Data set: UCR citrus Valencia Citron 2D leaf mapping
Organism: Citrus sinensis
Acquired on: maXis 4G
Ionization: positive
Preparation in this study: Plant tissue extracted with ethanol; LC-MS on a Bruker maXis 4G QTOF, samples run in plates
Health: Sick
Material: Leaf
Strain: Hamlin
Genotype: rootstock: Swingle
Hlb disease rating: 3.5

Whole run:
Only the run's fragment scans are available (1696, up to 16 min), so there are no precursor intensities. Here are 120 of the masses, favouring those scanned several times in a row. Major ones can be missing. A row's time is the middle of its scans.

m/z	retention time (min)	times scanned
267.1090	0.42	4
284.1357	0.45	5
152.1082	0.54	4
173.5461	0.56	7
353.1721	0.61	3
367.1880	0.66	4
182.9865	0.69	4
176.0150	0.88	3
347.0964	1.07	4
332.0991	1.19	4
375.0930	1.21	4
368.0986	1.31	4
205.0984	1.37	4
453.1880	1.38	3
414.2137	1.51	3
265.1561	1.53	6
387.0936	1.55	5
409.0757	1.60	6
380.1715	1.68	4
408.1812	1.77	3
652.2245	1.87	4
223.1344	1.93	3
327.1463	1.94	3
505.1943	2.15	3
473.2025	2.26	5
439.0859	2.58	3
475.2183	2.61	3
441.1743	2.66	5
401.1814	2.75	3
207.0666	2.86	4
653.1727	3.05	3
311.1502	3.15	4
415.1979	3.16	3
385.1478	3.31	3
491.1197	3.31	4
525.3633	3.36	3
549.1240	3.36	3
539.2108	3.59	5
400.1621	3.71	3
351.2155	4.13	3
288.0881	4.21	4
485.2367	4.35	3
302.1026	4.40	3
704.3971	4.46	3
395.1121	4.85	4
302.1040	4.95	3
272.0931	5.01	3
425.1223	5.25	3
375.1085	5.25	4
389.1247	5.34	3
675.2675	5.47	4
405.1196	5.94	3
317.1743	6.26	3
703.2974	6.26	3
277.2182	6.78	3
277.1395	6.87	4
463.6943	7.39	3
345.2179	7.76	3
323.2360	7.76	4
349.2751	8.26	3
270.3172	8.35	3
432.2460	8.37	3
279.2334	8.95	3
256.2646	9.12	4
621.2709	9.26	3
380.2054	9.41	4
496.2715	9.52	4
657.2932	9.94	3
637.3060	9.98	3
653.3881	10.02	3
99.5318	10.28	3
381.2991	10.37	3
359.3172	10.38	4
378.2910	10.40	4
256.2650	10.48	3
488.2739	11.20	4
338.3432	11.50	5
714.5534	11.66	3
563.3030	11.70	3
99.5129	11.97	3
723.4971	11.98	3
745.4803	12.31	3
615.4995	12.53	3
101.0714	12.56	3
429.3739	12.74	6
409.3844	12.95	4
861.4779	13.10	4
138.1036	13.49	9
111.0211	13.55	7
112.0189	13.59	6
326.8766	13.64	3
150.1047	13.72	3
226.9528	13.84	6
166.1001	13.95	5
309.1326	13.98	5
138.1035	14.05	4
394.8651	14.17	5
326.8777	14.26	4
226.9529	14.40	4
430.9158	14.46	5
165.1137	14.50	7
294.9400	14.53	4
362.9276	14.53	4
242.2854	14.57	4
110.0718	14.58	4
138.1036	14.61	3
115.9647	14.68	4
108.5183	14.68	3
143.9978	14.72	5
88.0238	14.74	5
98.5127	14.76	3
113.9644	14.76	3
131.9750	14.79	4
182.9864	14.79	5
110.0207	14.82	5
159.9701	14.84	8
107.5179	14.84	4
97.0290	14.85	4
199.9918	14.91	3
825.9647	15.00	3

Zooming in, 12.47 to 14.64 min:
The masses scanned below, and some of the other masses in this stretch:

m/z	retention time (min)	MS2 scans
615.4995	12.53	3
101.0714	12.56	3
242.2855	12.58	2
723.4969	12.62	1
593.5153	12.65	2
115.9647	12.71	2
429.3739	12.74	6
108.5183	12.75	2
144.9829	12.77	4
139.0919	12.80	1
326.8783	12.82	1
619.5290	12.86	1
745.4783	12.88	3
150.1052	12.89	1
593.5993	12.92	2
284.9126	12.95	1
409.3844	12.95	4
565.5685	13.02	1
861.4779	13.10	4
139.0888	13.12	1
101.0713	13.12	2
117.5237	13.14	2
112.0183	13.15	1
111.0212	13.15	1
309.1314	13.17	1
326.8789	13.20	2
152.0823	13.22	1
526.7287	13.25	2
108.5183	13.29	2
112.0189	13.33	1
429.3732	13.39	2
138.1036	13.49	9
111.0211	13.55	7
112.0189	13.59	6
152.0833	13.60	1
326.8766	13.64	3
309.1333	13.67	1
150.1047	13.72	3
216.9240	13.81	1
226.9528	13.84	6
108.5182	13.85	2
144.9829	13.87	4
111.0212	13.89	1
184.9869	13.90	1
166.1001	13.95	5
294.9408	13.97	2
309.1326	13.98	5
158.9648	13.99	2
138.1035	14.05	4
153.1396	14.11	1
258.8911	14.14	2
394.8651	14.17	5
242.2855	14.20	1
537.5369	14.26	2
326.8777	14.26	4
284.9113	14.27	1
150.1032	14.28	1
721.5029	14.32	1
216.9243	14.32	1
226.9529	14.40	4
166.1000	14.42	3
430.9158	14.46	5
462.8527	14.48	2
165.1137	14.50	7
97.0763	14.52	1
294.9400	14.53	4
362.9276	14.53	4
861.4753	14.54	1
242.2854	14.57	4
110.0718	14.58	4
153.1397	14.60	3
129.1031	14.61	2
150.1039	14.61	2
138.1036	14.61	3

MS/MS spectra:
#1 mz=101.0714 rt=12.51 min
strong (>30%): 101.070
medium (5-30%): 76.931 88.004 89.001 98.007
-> Best ion formula, uncertain: C4H9N2O+. A better scan would help confirm this.

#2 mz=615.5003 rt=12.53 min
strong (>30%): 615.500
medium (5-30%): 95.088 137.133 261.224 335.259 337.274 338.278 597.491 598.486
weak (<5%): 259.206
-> C39H67O5+; most likely C39H66O5 as [M+H]+. No structure assigned. Class: Glycerolipids.
Assigned peaks:
- 137.133 C10H17+
- 259.206 C18H27O+
- 335.259 C21H35O3+
- 337.274 C21H37O3+
- 597.491 C39H65O4+ (H2O lost)
- 615.500 C39H67O5+ (precursor)

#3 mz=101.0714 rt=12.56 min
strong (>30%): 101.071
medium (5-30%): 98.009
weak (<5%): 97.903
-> The ion is C4H9N2O+. A better scan would help confirm this.

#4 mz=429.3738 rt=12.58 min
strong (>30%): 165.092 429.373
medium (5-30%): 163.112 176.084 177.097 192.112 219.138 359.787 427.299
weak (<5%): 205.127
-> Best ion formula, uncertain: C29H49O2+.
Assigned peaks:
- 163.112 C11H15O+
- 165.092 C10H13O2+
- 219.138 C14H19O2+
- 429.373 C29H49O2+ (precursor)

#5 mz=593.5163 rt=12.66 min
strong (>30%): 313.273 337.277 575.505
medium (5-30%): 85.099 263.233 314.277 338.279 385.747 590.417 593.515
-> Best ion formula, uncertain: C37H69O5+.

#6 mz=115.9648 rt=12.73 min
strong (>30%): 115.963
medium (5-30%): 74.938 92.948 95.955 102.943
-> Reads as inorganic or metal-containing ion.

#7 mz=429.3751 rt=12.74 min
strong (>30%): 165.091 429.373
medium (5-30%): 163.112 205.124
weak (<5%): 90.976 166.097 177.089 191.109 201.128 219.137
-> The ion is C29H49O2+. Class: Prenol lipids. A better scan would help confirm this.
Candidates for C29H48O2 [M+H]+, with the chance of each:
- Cc1c(C)c2c(c(C)c1O)C=CC(C)(CCCC(C)CCCC(C)CCCC(C)C)O2, p=24%
- C=C(C)C(CCC(C)CCCC(C)C)CCC1(C)CCc2c(C)c(O)c(C)c(C)c2O1, p=4%
- not listed, p=72%
Assigned peaks:
- 163.112 C11H15O+
- 165.091 C10H13O2+
- 201.128 C14H17O+
- 205.124 C13H17O2+
- 219.137 C14H19O2+
- 429.373 C29H49O2+ (precursor)

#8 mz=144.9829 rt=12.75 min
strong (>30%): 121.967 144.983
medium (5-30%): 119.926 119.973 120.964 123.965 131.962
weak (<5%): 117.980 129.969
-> Reads as inorganic or metal-containing ion.

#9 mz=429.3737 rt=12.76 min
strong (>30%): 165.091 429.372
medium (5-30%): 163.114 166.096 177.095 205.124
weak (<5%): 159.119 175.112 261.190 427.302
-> The ion is C29H49O2+.
Assigned peaks:
- 165.091 C10H13O2+
- 175.112 C12H15O+
- 205.124 C13H17O2+
- 429.372 C29H49O2+ (precursor)

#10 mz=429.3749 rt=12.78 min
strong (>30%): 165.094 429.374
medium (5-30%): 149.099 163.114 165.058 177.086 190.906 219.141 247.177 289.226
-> The ion is C29H49O2+. A better scan would help confirm this.

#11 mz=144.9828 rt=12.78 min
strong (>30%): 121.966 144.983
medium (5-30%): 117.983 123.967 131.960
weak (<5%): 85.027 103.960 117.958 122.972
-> Reads as inorganic or metal-containing ion.

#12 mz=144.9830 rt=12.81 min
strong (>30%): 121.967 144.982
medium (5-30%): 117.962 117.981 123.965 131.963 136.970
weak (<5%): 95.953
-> Best ion formula, uncertain: C2H7ClO3P+. A better scan would help confirm this. Much of the strong signal is not assigned to this ion.

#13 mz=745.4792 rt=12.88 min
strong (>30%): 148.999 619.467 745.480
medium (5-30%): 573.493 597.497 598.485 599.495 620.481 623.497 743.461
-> Unknown.

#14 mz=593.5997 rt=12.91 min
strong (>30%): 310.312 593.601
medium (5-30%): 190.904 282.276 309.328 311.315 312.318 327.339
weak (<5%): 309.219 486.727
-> [M+H]+ of C38H76N2O2; probably CCCCCCCCCCCCCCCCCC(=O)NCCNC(=O)CCCCCCCCCCCCCCCCC or a near isomer. Class: Fatty Acyls.
Assigned peaks:
- 309.328 C20H41N2+
- 310.312 C20H40NO+
- 327.339 C20H43N2O+
- 593.601 C38H77N2O2+ (precursor)

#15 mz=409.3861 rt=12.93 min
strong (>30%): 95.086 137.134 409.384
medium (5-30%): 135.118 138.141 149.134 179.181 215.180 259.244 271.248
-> The ion is C30H49+. A better scan would help confirm this.

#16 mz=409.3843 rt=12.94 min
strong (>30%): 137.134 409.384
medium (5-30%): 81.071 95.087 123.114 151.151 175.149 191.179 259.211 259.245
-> The ion is C30H49+. A better scan would help confirm this.

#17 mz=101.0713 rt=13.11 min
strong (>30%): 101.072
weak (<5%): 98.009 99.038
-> Best ion formula, uncertain: C4H9N2O+. A better scan would help confirm this.

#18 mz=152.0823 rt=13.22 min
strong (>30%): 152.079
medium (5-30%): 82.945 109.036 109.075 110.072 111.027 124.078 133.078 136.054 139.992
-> Best ion formula, uncertain: C7H10N3O+. A better scan would help confirm this.

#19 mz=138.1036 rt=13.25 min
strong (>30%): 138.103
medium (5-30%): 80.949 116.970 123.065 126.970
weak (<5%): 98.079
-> Best ion formula, uncertain: C7H12N3+. A better scan would help confirm this.

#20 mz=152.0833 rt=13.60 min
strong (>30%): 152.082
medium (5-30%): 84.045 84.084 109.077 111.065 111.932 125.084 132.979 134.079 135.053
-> Best ion formula, uncertain: C7H10N3O+. A better scan would help confirm this.

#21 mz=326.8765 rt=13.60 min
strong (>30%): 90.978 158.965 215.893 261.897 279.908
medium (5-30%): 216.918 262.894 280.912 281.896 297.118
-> Reads as inorganic or metal-containing ion. A better scan would help confirm this.

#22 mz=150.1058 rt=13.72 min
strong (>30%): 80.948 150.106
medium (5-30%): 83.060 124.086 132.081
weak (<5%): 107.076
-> No annotation.

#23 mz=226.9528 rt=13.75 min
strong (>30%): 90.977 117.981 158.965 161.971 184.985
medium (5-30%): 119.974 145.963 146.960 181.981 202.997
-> Reads as salt cluster ion.

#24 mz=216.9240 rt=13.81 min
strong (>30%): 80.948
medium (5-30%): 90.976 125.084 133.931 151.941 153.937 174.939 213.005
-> Likely salt cluster ion: C2O2ClF3Na3+.

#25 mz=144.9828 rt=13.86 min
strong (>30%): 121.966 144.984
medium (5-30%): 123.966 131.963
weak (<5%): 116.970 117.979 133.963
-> Reads as inorganic or metal-containing ion.

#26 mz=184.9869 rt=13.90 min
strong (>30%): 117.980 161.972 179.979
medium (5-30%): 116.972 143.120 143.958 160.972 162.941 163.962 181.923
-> Reads as inorganic or metal-containing ion.

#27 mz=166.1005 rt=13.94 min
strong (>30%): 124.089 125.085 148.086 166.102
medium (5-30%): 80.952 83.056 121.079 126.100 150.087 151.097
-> Precursor loses C2H2O to 124.089, CH3NO to 121.079.

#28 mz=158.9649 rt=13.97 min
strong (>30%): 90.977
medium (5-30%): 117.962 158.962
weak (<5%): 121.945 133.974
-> Reads as salt cluster ion.

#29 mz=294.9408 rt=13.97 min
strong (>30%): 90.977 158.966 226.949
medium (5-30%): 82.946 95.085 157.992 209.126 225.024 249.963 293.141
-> Reads as salt cluster ion.

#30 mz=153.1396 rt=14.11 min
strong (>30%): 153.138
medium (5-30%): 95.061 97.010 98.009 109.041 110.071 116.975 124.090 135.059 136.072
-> Best ion formula, uncertain: C9H17N2+. A better scan would help confirm this.

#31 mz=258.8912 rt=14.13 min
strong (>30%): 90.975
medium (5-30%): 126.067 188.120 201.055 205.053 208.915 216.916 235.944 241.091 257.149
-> Likely salt cluster ion: CH5O4Cl2Na3K+. A better scan would help confirm this.

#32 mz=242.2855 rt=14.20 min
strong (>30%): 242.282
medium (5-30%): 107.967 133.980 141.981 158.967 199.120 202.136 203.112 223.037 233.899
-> Best ion formula, uncertain: C16H36N+. A better scan would help confirm this. Much of the strong signal is not assigned to this ion.

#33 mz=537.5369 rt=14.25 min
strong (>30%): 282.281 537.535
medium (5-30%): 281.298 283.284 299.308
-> [M+H]+ of C34H68N2O2; a weak lead is N-[2-(hexadecanoylamino)ethyl]hexadecanamide, CCCCCCCCCCCCCCCC(=O)NCCNC(=O)CCCCCCCCCCCCCCC or something close to it. Class: Fatty Acyls.
Assigned peaks:
- 282.281 C18H36NO+
- 299.308 C18H39N2O+
- 537.535 C34H69N2O2+ (precursor)

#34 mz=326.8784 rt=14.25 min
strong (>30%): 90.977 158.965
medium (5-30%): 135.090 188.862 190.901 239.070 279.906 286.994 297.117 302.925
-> Reads as inorganic or metal-containing ion. A better scan would help confirm this.

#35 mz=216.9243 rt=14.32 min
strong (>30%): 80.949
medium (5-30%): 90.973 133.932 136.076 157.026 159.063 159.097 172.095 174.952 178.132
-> Likely salt cluster ion: C2O2ClF3Na3+. A better scan would help confirm this.

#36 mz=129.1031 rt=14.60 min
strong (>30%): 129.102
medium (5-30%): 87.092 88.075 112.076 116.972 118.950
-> The ion is C6H13N2O+.
Assigned peaks:
- 87.092 C4H11N2+ (C2H2O lost)
- 88.075 C4H10NO+ (C2H3N lost)
- 112.076 C6H10NO+ (NH3 lost)
- 129.102 C6H13N2O+ (precursor)

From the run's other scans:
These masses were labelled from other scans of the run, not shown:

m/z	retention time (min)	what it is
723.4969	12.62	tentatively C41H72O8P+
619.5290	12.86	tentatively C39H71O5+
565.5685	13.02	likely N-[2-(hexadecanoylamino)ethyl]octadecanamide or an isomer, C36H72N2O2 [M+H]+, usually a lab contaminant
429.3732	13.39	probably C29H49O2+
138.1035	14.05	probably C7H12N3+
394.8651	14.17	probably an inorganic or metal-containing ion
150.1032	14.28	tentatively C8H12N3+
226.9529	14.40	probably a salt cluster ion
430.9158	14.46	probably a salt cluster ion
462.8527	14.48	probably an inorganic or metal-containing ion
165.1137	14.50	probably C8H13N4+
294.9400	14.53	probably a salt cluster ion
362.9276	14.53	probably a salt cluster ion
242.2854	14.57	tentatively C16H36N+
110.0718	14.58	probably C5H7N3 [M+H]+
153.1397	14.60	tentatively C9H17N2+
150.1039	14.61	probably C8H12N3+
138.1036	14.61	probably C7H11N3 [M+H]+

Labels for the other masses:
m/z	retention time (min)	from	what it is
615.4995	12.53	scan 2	probably C39H66O5 [M+H]+
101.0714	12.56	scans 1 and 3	tentatively C4H9N2O+
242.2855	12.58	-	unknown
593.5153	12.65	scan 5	tentatively C37H69O5+
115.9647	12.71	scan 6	probably an inorganic or metal-containing ion
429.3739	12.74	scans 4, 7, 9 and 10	tentatively C29H49O2+
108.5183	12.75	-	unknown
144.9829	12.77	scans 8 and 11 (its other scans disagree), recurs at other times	probably an inorganic or metal-containing ion (perhaps background, or a peak's tail)
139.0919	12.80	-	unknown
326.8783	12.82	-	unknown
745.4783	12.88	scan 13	unknown
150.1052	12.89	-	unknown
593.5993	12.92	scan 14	likely CCCCCCCCCCCCCCCCCC(=O)NCCNC(=O)CCCCCCCCCCCCCCCCC or an isomer, C38H76N2O2 [M+H]+, usually a lab contaminant
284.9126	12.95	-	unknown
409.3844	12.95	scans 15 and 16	probably C30H49+
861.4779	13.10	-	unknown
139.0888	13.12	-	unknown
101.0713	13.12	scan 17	tentatively C4H9N2O+
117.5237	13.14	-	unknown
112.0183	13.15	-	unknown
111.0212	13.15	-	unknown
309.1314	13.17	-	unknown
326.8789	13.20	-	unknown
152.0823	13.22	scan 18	tentatively C7H10N3O+
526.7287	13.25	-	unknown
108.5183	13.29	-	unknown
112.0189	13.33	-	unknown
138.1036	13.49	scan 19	tentatively C7H12N3+
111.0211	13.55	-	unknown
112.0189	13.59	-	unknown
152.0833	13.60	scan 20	tentatively C7H10N3O+
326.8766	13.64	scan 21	probably an inorganic or metal-containing ion
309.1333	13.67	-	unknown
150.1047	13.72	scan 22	unknown
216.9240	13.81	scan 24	probably a salt cluster ion
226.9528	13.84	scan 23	probably a salt cluster ion
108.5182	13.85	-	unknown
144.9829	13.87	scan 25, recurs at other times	probably an inorganic or metal-containing ion (perhaps background, or a peak's tail)
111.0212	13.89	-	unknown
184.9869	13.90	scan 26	probably an inorganic or metal-containing ion
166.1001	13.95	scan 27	unknown
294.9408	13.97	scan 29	probably a salt cluster ion
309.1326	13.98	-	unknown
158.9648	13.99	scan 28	probably a salt cluster ion
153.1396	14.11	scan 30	tentatively C9H17N2+
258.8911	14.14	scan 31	probably a salt cluster ion
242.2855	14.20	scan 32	tentatively C16H36N+ (the spectrum may be mixed)
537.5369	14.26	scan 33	tentatively N-[2-(hexadecanoylamino)ethyl]hexadecanamide or an isomer, C34H68N2O2 [M+H]+, usually a lab contaminant
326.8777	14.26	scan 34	probably an inorganic or metal-containing ion
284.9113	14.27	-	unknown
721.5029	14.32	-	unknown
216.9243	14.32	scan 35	probably a salt cluster ion
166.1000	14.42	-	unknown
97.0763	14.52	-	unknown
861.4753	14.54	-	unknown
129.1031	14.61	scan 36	C6H13N2O+